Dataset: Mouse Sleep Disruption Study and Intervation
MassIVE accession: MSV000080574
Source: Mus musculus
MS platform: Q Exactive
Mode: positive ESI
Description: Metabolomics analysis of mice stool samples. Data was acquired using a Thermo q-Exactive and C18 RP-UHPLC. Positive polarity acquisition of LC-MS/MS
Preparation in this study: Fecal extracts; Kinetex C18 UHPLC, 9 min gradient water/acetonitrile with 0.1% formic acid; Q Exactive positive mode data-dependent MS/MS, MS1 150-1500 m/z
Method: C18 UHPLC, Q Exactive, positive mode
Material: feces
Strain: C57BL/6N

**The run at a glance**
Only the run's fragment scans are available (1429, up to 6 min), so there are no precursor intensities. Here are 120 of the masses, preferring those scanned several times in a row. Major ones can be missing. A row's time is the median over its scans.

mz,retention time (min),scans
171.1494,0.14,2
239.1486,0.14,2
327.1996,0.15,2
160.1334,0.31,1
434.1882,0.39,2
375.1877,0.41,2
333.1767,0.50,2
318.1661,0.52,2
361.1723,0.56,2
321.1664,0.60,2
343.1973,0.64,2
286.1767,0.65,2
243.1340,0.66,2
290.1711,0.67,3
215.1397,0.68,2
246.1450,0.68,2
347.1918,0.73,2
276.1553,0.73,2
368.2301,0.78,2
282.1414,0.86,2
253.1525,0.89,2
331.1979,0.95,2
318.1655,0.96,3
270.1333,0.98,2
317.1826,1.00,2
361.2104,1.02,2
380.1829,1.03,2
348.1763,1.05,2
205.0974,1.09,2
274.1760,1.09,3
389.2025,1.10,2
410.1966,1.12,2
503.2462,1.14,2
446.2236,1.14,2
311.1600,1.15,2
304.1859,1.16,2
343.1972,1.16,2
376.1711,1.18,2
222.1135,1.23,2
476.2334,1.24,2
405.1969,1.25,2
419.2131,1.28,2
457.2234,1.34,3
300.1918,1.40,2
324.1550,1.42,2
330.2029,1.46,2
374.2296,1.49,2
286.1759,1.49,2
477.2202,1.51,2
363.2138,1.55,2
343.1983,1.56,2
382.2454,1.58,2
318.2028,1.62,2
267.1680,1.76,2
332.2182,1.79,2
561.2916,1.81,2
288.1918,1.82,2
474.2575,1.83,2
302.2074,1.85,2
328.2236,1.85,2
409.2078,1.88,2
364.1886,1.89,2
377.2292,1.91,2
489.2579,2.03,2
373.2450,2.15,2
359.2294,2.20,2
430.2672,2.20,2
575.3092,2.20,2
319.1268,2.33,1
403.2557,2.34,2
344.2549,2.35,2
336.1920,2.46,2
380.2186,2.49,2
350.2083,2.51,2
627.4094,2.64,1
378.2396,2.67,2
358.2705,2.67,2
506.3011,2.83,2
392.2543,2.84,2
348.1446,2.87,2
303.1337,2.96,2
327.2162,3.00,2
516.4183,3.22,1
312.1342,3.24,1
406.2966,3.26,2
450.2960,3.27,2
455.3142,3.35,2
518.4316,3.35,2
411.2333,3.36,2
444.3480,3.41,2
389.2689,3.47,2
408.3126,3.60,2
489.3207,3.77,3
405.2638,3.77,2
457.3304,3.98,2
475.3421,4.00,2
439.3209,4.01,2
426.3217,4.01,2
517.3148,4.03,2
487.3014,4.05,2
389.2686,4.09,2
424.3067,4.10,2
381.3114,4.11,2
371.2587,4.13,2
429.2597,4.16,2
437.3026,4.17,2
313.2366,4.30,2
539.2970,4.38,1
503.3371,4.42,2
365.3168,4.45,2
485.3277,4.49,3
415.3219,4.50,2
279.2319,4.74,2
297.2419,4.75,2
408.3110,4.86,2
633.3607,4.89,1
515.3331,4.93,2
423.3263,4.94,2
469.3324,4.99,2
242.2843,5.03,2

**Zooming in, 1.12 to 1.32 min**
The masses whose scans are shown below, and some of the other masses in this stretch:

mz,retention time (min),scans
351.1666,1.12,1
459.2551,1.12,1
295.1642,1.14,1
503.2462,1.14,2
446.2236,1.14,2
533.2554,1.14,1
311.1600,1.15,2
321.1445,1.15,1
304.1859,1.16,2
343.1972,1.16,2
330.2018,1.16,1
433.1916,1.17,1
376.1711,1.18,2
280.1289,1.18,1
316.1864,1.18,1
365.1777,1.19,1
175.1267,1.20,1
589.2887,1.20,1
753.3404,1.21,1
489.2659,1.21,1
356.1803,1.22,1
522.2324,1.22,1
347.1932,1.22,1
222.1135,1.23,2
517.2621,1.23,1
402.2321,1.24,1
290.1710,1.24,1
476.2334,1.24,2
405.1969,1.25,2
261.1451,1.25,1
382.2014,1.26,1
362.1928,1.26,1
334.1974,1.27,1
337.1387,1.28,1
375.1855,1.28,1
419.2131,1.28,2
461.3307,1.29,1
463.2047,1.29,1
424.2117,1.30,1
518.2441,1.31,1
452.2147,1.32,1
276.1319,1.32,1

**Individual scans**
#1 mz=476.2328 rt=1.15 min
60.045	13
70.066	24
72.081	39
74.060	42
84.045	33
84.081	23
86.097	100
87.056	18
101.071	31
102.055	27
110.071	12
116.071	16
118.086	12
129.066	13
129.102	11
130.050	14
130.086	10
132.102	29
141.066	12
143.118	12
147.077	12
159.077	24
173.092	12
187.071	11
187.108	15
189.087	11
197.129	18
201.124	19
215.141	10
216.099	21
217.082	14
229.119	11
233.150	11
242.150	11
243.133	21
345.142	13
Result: C19H34N5O9+; most likely C19H33N5O9 as [M+H]+. No structure assigned. Estimated probability 0.87.
Peak assignments:
  242.150 = C11H20N3O3+
  233.150 = C10H21N2O4+
  229.119 = C10H17N2O4+
  217.082 = C8H13N2O5+
  216.099 = C8H14N3O4+
  201.124 = C9H17N2O3+
  197.129 = C10H17N2O2+
  189.087 = C7H13N2O4+
  187.108 = C8H15N2O3+
  187.071 = C7H11N2O4+
  173.092 = C7H13N2O3+
  159.077 = C6H11N2O3+
  147.077 = C5H11N2O3+
  143.118 = C7H15N2O+
  141.066 = C6H9N2O2+
  132.102 = C6H14NO2+
  130.086 = C6H12NO2+
  130.050 = C5H8NO3+
  129.102 = C6H13N2O+
  129.066 = C5H9N2O2+
  118.086 = C5H12NO2+
  116.071 = C5H10NO2+
  110.071 = C5H8N3+
  102.055 = C4H8NO2+
  101.071 = C4H9N2O+
  87.056 = C3H7N2O+
  86.097 = C5H12N+
  84.081 = C5H10N+
  84.045 = C4H6NO+
  74.060 = C3H8NO+
  72.081 = C4H10N+
  70.066 = C4H8N+
  60.045 = C2H6NO+

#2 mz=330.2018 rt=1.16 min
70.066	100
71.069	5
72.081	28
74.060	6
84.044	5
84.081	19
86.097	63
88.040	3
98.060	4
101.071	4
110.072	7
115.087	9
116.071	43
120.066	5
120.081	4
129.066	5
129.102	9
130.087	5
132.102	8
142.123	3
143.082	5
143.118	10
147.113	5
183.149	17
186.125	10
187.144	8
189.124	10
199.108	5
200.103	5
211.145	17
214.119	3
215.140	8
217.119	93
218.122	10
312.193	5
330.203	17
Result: Tentatively Ile-Thr-Pro, CCC(C)C(N)C(=O)NC(C(=O)N1CCCC1C(=O)O)C(C)O or a related isomer (C15H27N3O5, [M+H]+). Estimated probability 0.51. Class: Carboxylic acids and derivatives.
Peak assignments:
  330.203 = precursor
  312.193 = C15H26N3O4+ (H2O lost)
  217.119 = C9H17N2O4+
  215.140 = C10H19N2O3+
  211.145 = C11H19N2O2+
  200.103 = C8H14N3O3+
  199.108 = C9H15N2O3+
  189.124 = C8H17N2O3+
  187.144 = C9H19N2O2+
  186.125 = C8H16N3O2+
  183.149 = C10H19N2O+
  147.113 = C6H15N2O2+
  143.118 = C7H15N2O+
  143.082 = C6H11N2O2+
  132.102 = C6H14NO2+
  130.087 = C6H12NO2+
  129.102 = C6H13N2O+
  129.066 = C5H9N2O2+
  116.071 = C5H10NO2+
  115.087 = C5H11N2O+
  110.072 = C5H8N3+
  98.060 = C5H8NO+
  86.097 = C5H12N+
  84.081 = C5H10N+
  84.044 = C4H6NO+
  74.060 = C3H8NO+
  72.081 = C4H10N+
  70.066 = C4H8N+
Chance of each structure for C15H27N3O5 [M+H]+:
  Ile-Thr-Pro, CCC(C)C(N)C(=O)NC(C(=O)N1CCCC1C(=O)O)C(C)O, p=0.10
  Leu-Thr-Pro, CC(C)CC(N)C(=O)NC(C(=O)N1CCCC1C(=O)O)C(C)O, p=0.07
  not listed, p=0.83

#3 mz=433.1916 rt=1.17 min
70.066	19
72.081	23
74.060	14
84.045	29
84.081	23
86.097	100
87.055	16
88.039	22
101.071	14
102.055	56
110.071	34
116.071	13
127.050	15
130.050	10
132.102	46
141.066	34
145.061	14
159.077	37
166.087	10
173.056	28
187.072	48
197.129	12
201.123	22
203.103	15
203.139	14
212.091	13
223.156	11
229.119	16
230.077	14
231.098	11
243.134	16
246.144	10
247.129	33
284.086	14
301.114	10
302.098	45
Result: C17H29N4O9+; most likely C17H28N4O9 as [M+H]+. No structure assigned. A better scan would help confirm this. Estimated probability 0.84.
Peak assignments:
  302.098 = C11H16N3O7+
  301.114 = C11H17N4O6+
  247.129 = C10H19N2O5+
  246.144 = C10H20N3O4+
  243.134 = C11H19N2O4+
  231.098 = C9H15N2O5+
  230.077 = C8H12N3O5+
  229.119 = C10H17N2O4+
  223.156 = C11H19N4O+
  203.139 = C9H19N2O3+
  203.103 = C8H15N2O4+
  201.123 = C9H17N2O3+
  197.129 = C10H17N2O2+
  187.072 = C7H11N2O4+
  173.056 = C6H9N2O4+
  166.087 = C9H12NO2+
  159.077 = C6H11N2O3+
  145.061 = C5H9N2O3+
  141.066 = C6H9N2O2+
  132.102 = C6H14NO2+
  130.050 = C5H8NO3+
  127.050 = C5H7N2O2+
  116.071 = C5H10NO2+
  110.071 = C5H8N3+
  102.055 = C4H8NO2+
  101.071 = C4H9N2O+
  88.039 = C3H6NO2+
  87.055 = C3H7N2O+
  86.097 = C5H12N+
  84.081 = C5H10N+
  84.045 = C4H6NO+
  74.060 = C3H8NO+
  72.081 = C4H10N+
  70.066 = C4H8N+

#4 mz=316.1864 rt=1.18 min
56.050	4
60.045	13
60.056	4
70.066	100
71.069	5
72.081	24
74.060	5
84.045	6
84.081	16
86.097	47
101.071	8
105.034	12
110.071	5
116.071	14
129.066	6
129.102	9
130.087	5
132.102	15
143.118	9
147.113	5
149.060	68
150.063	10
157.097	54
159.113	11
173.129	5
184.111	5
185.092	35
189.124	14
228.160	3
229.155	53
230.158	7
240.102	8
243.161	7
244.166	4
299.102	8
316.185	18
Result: Tentatively Ser-Pro-Ile, CCC(C)C(NC(=O)C1CCCN1C(=O)C(N)CO)C(=O)O or a related isomer (C14H25N3O5, [M+H]+). Estimated probability 0.51.
Peak assignments:
  316.185 = precursor
  244.166 = C11H22N3O3+ (C3H4O2 lost)
  243.161 = C13H23O4+ (CH3N3O lost)
  229.155 = C11H21N2O3+ (C3H5NO2 lost)
  189.124 = C8H17N2O3+
  185.092 = C8H13N2O3+
  184.111 = C13H14N+
  173.129 = C8H17N2O2+
  159.113 = C7H15N2O2+
  157.097 = C7H13N2O2+
  149.060 = C9H9O2+
  147.113 = C6H15N2O2+
  143.118 = C7H15N2O+
  132.102 = C6H14NO2+
  130.087 = C6H12NO2+
  129.102 = C6H13N2O+
  129.066 = C5H9N2O2+
  116.071 = C5H10NO2+
  110.071 = C5H8N3+
  105.034 = C7H5O+
  101.071 = C4H9N2O+
  86.097 = C5H12N+
  84.081 = C5H10N+
  84.045 = C4H6NO+
  74.060 = C3H8NO+
  72.081 = C4H10N+
  70.066 = C4H8N+
  60.045 = C2H6NO+
Chance of each structure for C14H25N3O5 [M+H]+:
  Ser-Pro-Ile, CCC(C)C(NC(=O)C1CCCN1C(=O)C(N)CO)C(=O)O, p=0.14
  not listed, p=0.86

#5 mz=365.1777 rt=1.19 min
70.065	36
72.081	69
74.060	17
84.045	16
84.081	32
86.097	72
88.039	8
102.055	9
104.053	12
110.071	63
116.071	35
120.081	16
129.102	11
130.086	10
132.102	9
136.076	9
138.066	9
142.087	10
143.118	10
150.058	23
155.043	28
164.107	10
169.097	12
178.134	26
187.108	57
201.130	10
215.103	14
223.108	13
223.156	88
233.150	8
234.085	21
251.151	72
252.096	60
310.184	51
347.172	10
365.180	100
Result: By mass alone: 142.087 C7H12NO2+, 136.076 C8H10NO+, 116.071 C5H10NO2+, 102.055 C4H8NO2+, 88.039 C3H6NO2+, 86.097 C5H12N+, 84.081 C5H10N+, 84.045 C4H6NO+, 74.060 C3H8NO+, 72.081 C4H10N+, 70.065 C4H8N+. Commonly read as 86.097 (leucine or isoleucine immonium), 84.081 (lysine or pipecolate immonium), 84.045 (glutamate or glutamine fragment), though other structures fit.

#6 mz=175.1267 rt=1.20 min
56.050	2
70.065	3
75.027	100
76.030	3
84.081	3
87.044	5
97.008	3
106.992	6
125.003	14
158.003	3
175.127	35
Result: C8H19N2S+; most likely C8H18N2S as [M+H]+. No structure assigned. Estimated probability 0.71.
Peak assignments:
  175.127 = precursor
  75.027 = C3H7S+
Chance of each structure for C8H18N2S [M+H]+:
  N-(2-methylsulfanylethyl)piperidin-4-amine, CSCCNC1CCNCC1, p=0.39
  not listed, p=0.61

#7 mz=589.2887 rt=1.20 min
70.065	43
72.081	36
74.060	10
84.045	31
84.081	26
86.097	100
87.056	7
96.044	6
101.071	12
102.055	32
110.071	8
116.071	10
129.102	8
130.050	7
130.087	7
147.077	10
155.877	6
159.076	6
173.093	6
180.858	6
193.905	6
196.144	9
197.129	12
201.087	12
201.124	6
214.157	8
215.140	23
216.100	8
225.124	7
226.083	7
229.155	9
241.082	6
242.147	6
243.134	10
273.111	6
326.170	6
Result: By mass alone: 159.076 C6H11N2O3+, 147.077 C5H11N2O3+, 130.087 C6H12NO2+, 130.050 C5H8NO3+, 116.071 C5H10NO2+, 110.071 C5H8N3+, 102.055 C4H8NO2+, 101.071 C4H9N2O+, 87.056 C3H7N2O+, 86.097 C5H12N+, 84.081 C5H10N+, 84.045 C4H6NO+, 74.060 C3H8NO+, 72.081 C4H10N+, 70.065 C4H8N+. Commonly read as 86.097 (leucine or isoleucine immonium), 84.081 (lysine or pipecolate immonium), 84.045 (glutamate or glutamine fragment), though other structures fit.

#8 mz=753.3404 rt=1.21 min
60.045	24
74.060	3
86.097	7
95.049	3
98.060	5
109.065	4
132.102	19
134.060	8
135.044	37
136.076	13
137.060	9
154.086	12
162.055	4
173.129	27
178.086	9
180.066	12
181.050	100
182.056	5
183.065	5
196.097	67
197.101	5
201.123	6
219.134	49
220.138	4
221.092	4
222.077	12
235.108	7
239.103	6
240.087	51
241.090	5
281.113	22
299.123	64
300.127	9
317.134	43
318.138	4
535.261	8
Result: By mass alone: 86.097 C5H12N+, 60.045 C2H6NO+.

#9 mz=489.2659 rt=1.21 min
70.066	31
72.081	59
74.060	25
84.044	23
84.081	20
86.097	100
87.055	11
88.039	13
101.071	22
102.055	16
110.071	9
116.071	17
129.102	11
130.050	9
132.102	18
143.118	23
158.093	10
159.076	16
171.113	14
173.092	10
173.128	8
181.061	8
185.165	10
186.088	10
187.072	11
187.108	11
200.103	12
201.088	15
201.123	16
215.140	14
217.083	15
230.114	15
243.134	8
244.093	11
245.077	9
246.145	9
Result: Tentative composition C20H37N6O8+. A better scan would help confirm this. Estimated probability 0.72.
Peak assignments:
  246.145 = C10H20N3O4+
  245.077 = C9H13N2O6+
  244.093 = C9H14N3O5+
  230.114 = C9H16N3O4+
  215.140 = C10H19N2O3+
  201.123 = C9H17N2O3+
  200.103 = C8H14N3O3+
  187.108 = C8H15N2O3+
  187.072 = C7H11N2O4+
  186.088 = C7H12N3O3+
  185.165 = C10H21N2O+
  181.061 = C8H9N2O3+
  173.128 = C8H17N2O2+
  173.092 = C7H13N2O3+
  171.113 = C8H15N2O2+
  159.076 = C6H11N2O3+
  158.093 = C6H12N3O2+
  143.118 = C7H15N2O+
  132.102 = C6H14NO2+
  130.050 = C5H8NO3+
  129.102 = C6H13N2O+
  116.071 = C5H10NO2+
  110.071 = C5H8N3+
  102.055 = C4H8NO2+
  101.071 = C4H9N2O+
  88.039 = C3H6NO2+
  87.055 = C3H7N2O+
  86.097 = C5H12N+
  84.081 = C5H10N+
  84.044 = C4H6NO+
  74.060 = C3H8NO+
  72.081 = C4H10N+
  70.066 = C4H8N+

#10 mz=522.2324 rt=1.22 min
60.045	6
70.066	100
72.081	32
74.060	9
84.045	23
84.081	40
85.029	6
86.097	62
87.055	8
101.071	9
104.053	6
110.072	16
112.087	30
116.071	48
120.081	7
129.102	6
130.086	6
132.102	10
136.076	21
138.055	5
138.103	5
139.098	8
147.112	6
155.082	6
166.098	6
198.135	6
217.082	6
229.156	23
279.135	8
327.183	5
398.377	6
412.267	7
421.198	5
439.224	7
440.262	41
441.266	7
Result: By mass alone: 147.112 C6H15N2O2+, 139.098 C6H11N4+, 116.071 C5H10NO2+, 101.071 C4H9N2O+, 87.055 C3H7N2O+, 86.097 C5H12N+, 85.029 C4H5O2+, 84.081 C5H10N+, 84.045 C4H6NO+, 74.060 C3H8NO+, 72.081 C4H10N+, 70.066 C4H8N+, 60.045 C2H6NO+. Commonly read as 86.097 (leucine or isoleucine immonium), 84.081 (lysine or pipecolate immonium), 84.045 (glutamate or glutamine fragment), though other structures fit.

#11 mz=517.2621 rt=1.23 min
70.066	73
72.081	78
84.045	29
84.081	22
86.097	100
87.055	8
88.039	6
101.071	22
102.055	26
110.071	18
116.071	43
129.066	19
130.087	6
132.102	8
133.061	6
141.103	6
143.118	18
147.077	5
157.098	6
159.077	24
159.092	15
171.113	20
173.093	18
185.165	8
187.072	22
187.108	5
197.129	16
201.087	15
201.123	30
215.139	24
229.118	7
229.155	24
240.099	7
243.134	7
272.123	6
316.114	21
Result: Tentative composition C21H37N6O9+. This ion alone may not settle the call. Estimated probability 0.84.
Peak assignments:
  316.114 = C12H18N3O7+
  229.155 = C11H21N2O3+
  229.118 = C10H17N2O4+
  215.139 = C10H19N2O3+
  201.123 = C9H17N2O3+
  201.087 = C8H13N2O4+
  197.129 = C10H17N2O2+
  187.108 = C8H15N2O3+
  187.072 = C7H11N2O4+
  185.165 = C10H21N2O+
  173.093 = C7H13N2O3+
  171.113 = C8H15N2O2+
  159.092 = C10H11N2+
  159.077 = C6H11N2O3+
  157.098 = C7H13N2O2+
  147.077 = C5H11N2O3+
  143.118 = C7H15N2O+
  141.103 = C7H13N2O+
  133.061 = C4H9N2O3+
  132.102 = C6H14NO2+
  130.087 = C6H12NO2+
  129.066 = C5H9N2O2+
  116.071 = C5H10NO2+
  110.071 = C5H8N3+
  102.055 = C4H8NO2+
  101.071 = C4H9N2O+
  88.039 = C3H6NO2+
  87.055 = C3H7N2O+
  86.097 = C5H12N+
  84.081 = C5H10N+
  84.045 = C4H6NO+
  72.081 = C4H10N+
  70.066 = C4H8N+

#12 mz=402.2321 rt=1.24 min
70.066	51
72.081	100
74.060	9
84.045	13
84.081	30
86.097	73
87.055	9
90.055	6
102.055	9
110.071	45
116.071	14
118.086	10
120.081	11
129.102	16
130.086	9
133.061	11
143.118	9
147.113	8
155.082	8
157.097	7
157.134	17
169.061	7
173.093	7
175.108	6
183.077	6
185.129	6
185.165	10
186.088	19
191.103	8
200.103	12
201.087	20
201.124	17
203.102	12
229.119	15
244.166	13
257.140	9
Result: By mass alone: 147.113 C6H15N2O2+, 118.086 C5H12NO2+, 116.071 C5H10NO2+, 102.055 C4H8NO2+, 90.055 C3H8NO2+, 87.055 C3H7N2O+, 86.097 C5H12N+, 84.081 C5H10N+, 84.045 C4H6NO+, 74.060 C3H8NO+, 72.081 C4H10N+, 70.066 C4H8N+. Commonly read as 86.097 (leucine or isoleucine immonium), 84.081 (lysine or pipecolate immonium), 70.066 (proline immonium), though other structures fit.

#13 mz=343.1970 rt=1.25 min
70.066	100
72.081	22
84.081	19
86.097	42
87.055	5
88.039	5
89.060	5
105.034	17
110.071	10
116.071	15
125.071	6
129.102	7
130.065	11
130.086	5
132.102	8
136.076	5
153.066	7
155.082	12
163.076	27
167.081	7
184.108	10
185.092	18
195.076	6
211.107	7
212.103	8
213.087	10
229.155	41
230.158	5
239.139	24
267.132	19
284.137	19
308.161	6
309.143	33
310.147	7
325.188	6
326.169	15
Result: Tentatively Asn-Pro-Ile, CCC(C)C(NC(=O)C1CCCN1C(=O)C(N)CC(N)=O)C(=O)O or a related isomer (C15H26N4O5, [M+H]+). Estimated probability 0.52.
Peak assignments:
  325.188 = C15H25N4O4+ (H2O lost)
  308.161 = C15H22N3O4+ (H2O + NH3 lost)
  284.137 = C13H20N2O5+•
  239.139 = C12H19N2O3+
  229.155 = C11H21N2O3+
  213.087 = C9H13N2O4+
  212.103 = C9H14N3O3+
  211.107 = C10H15N2O3+
  195.076 = C9H11N2O3+
  185.092 = C8H13N2O3+
  184.108 = C8H14N3O2+
  167.081 = C8H11N2O2+
  163.076 = C10H11O2+
  155.082 = C7H11N2O2+
  153.066 = C7H9N2O2+
  136.076 = C8H10NO+
  132.102 = C6H14NO2+
  130.086 = C6H12NO2+
  130.065 = C9H8N+
  129.102 = C6H13N2O+
  125.071 = C6H9N2O+
  116.071 = C5H10NO2+
  110.071 = C5H8N3+
  105.034 = C7H5O+
  89.060 = C4H9O2+
  88.039 = C3H6NO2+
  87.055 = C3H7N2O+
  86.097 = C5H12N+
  84.081 = C5H10N+
  72.081 = C4H10N+
  70.066 = C4H8N+
Chance of each structure for C15H26N4O5 [M+H]+:
  Asn-Pro-Ile, CCC(C)C(NC(=O)C1CCCN1C(=O)C(N)CC(N)=O)C(=O)O, p=0.14
  Asn-Pro-Leu, CC(C)CC(NC(=O)C1CCCN1C(=O)C(N)CC(N)=O)C(=O)O, p=0.08
  not listed, p=0.78

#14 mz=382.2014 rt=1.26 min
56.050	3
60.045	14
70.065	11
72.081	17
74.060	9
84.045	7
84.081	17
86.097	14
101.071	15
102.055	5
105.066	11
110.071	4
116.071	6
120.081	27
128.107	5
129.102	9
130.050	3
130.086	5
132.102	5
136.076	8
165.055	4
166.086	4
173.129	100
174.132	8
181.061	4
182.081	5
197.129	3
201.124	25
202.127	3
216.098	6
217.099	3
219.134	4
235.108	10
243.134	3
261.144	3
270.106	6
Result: By mass alone: 116.071 C5H10NO2+, 105.066 C3H9N2O2+, 102.055 C4H8NO2+, 101.071 C4H9N2O+, 86.097 C5H12N+, 84.081 C5H10N+, 84.045 C4H6NO+, 74.060 C3H8NO+, 72.081 C4H10N+, 70.065 C4H8N+, 60.045 C2H6NO+. Commonly read as 84.081 (lysine or pipecolate immonium), though other structures fit.

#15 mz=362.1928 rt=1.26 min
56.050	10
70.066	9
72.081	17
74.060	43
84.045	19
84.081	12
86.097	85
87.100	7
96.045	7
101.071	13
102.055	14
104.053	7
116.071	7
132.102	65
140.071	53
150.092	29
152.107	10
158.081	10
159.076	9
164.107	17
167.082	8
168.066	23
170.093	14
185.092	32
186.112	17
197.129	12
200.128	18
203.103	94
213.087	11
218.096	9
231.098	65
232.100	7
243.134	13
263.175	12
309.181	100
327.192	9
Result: C15H28N3O7+; most likely C15H27N3O7 as [M+H]+. No structure assigned. Estimated probability 0.98.
Peak assignments:
  243.134 = C11H19N2O4+
  231.098 = C9H15N2O5+
  213.087 = C9H13N2O4+
  203.103 = C8H15N2O4+
  200.128 = C10H18NO3+
  197.129 = C10H17N2O2+
  186.112 = C9H16NO3+
  185.092 = C8H13N2O3+
  170.093 = C7H12N3O2+
  168.066 = C8H10NO3+
  167.082 = C8H11N2O2+
  164.107 = C10H14NO+
  159.076 = C6H11N2O3+
  158.081 = C7H12NO3+
  152.107 = C9H14NO+
  150.092 = C9H12NO+
  140.071 = C7H10NO2+
  132.102 = C6H14NO2+
  116.071 = C5H10NO2+
  102.055 = C4H8NO2+
  101.071 = C4H9N2O+
  96.045 = C5H6NO+
  86.097 = C5H12N+
  84.081 = C5H10N+
  84.045 = C4H6NO+
  74.060 = C3H8NO+
  72.081 = C4H10N+
  70.066 = C4H8N+
  56.050 = C3H6N+
Chance of each structure for C15H27N3O7 [M+H]+:
  Thr-Glu-Leu, CC(C)CC(NC(=O)C(CCC(=O)O)NC(=O)C(N)C(C)O)C(=O)O, p=0.06
  Thr-Glu-Ile, CCC(C)C(NC(=O)C(CCC(=O)O)NC(=O)C(N)C(C)O)C(=O)O, p=0.05
  not listed, p=0.89

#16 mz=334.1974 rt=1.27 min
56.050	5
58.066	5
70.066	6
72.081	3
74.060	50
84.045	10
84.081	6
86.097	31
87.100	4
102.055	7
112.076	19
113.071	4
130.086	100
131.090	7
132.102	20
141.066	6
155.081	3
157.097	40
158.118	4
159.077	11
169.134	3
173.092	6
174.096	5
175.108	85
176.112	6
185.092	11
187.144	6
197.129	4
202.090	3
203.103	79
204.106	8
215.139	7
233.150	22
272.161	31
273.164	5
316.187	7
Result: Tentatively Thr-Thr-Leu, CC(C)CC(NC(=O)C(NC(=O)C(N)C(C)O)C(C)O)C(=O)O or a related isomer (C14H27N3O6, [M+H]+). Estimated probability 0.51. Class: Polypeptides.
Peak assignments:
  316.187 = C14H26N3O5+ (H2O lost)
  272.161 = C12H22N3O4+ (C2H6O2 lost)
  233.150 = C10H21N2O4+
  215.139 = C10H19N2O3+
  203.103 = C8H15N2O4+
  187.144 = C9H19N2O2+
  185.092 = C8H13N2O3+
  175.108 = C7H15N2O3+
  173.092 = C7H13N2O3+
  159.077 = C6H11N2O3+
  158.118 = C8H16NO2+
  157.097 = C7H13N2O2+
  141.066 = C6H9N2O2+
  132.102 = C6H14NO2+
  130.086 = C6H12NO2+
  112.076 = C6H10NO+
  102.055 = C4H8NO2+
  86.097 = C5H12N+
  84.081 = C5H10N+
  84.045 = C4H6NO+
  74.060 = C3H8NO+
  70.066 = C4H8N+
  58.066 = C3H8N+
  56.050 = C3H6N+
Chance of each structure for C14H27N3O6 [M+H]+:
  Thr-Thr-Leu, CC(C)CC(NC(=O)C(NC(=O)C(N)C(C)O)C(C)O)C(=O)O, p=0.15
  Thr-Thr-Ile, CCC(C)C(NC(=O)C(NC(=O)C(N)C(C)O)C(C)O)C(=O)O, p=0.11
  not listed, p=0.74

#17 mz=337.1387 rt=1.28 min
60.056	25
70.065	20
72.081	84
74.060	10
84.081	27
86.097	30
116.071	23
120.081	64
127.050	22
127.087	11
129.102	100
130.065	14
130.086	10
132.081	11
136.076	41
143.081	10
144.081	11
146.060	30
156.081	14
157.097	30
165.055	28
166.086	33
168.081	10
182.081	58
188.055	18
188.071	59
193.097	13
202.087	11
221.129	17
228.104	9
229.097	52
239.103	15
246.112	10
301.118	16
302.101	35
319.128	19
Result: Neutral losses: H2O to 319.128, H2O + NH3 to 302.101, 2 H2O to 301.118. Tentative formulas, best first: C16H21N2O6+, score 0.57. If right, neutral C16H20N2O6, [M+H]+. If C16H21N2O6+: peaks explained: 319.128 C16H19N2O5+, 302.101 C16H16NO5+, 301.118 C16H17N2O4+, 246.112 C14H16NO3+, 239.103 C11H15N2O4+, 229.097 C13H13N2O2+, 221.129 C12H17N2O2+, 202.087 C12H12NO2+, 193.097 C10H13N2O2+, 188.071 C11H10NO2+, 188.055 C7H10NO5+, 182.081 C9H12NO3+, 168.081 C12H10N+, 166.086 C9H12NO2+, 165.055 C9H9O3+, 157.097 C7H13N2O2+, 156.081 C11H10N+, 146.060 C9H8NO+, 144.081 C10H10N+, 143.081 C6H11N2O2+, 136.076 C8H10NO+, 132.081 C9H10N+, 130.086 C6H12NO2+, 130.065 C9H8N+, 129.102 C6H13N2O+, 127.087 C6H11N2O+, 127.050 C5H7N2O2+, 116.071 C5H10NO2+, 86.097 C5H12N+, 84.081 C5H10N+, 74.060 C3H8NO+, 72.081 C4H10N+, 70.065 C4H8N+.

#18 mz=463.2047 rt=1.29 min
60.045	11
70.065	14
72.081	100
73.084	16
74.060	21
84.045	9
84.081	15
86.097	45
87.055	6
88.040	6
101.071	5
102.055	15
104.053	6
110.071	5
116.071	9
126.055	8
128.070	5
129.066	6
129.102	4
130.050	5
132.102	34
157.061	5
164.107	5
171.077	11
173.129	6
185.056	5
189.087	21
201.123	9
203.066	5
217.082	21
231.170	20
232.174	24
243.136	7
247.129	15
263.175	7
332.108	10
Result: Tentative composition C18H31N4O10+. The call may need more than this one scan. Estimated probability 0.58.
Peak assignments:
  332.108 = C12H18N3O8+
  263.175 = C15H23N2O2+
  247.129 = C10H19N2O5+
  243.136 = C11H19N2O4+
  231.170 = C11H23N2O3+
  217.082 = C8H13N2O5+
  203.066 = C7H11N2O5+
  201.123 = C9H17N2O3+
  189.087 = C7H13N2O4+
  185.056 = C7H9N2O4+
  173.129 = C8H17N2O2+
  171.077 = C7H11N2O3+
  164.107 = C10H14NO+
  157.061 = C6H9N2O3+
  132.102 = C6H14NO2+
  130.050 = C5H8NO3+
  129.102 = C6H13N2O+
  129.066 = C5H9N2O2+
  128.070 = C6H10NO2+
  126.055 = C6H8NO2+
  116.071 = C5H10NO2+
  110.071 = C5H8N3+
  102.055 = C4H8NO2+
  101.071 = C4H9N2O+
  88.040 = C3H6NO2+
  87.055 = C3H7N2O+
  86.097 = C5H12N+
  84.081 = C5H10N+
  84.045 = C4H6NO+
  74.060 = C3H8NO+
  72.081 = C4H10N+
  70.065 = C4H8N+
  60.045 = C2H6NO+

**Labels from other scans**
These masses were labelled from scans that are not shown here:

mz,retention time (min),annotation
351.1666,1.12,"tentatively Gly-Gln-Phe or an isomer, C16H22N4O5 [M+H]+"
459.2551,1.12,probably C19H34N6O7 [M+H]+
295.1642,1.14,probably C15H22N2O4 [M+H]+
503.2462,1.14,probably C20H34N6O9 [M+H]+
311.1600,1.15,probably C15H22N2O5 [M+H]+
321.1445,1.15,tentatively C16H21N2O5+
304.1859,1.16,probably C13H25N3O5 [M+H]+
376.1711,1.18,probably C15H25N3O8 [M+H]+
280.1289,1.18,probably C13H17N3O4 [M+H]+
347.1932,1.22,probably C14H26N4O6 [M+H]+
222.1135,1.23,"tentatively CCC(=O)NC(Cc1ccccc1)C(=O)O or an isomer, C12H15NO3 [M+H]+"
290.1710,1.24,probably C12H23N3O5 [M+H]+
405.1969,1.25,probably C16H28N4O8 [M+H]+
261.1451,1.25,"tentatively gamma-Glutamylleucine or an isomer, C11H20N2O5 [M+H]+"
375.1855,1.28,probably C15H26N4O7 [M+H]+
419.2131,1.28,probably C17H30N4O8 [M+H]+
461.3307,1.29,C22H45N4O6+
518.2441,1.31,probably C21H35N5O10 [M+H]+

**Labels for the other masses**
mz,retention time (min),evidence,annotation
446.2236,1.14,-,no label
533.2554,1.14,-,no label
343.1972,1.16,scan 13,"tentatively Asn-Pro-Ile or an isomer, C15H26N4O5 [M+H]+"
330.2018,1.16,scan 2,"tentatively Ile-Thr-Pro or an isomer, C15H27N3O5 [M+H]+"
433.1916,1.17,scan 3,probably C17H28N4O9 [M+H]+
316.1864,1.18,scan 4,"tentatively Ser-Pro-Ile or an isomer, C14H25N3O5 [M+H]+"
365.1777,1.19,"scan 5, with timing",probably [M+Na]+ of the molecule that gives 343.1972 (tentatively Asn-Pro-Ile or an isomer)
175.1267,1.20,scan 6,probably C8H18N2S [M+H]+
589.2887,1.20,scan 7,no label
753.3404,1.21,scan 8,no label
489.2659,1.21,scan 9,tentatively C20H37N6O8+
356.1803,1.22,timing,probably [M+Na]+ of the molecule that gives 334.1974 (tentatively Thr-Thr-Leu or an isomer)
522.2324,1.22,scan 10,no label
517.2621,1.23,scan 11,tentatively C21H37N6O9+
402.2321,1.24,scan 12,no label
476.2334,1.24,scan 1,probably C19H33N5O9 [M+H]+
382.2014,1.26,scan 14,no label
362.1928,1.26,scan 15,probably C15H27N3O7 [M+H]+
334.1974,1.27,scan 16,"tentatively Thr-Thr-Leu or an isomer, C14H27N3O6 [M+H]+"
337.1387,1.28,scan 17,no label
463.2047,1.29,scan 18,tentatively C18H31N4O10+
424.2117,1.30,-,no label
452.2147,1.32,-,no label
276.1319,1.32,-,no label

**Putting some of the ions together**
- At 1.16 min, 2 masses probably come from one molecule, tentatively Asn-Pro-Ile or an isomer (C15H26N4O5): 343.1972 [M+H]+ and 365.1777 [M+Na]+.
- At 1.27 min, 2 masses probably come from one molecule, tentatively Thr-Thr-Leu or an isomer (C14H27N3O6): 334.1974 [M+H]+ and 356.1803 [M+Na]+.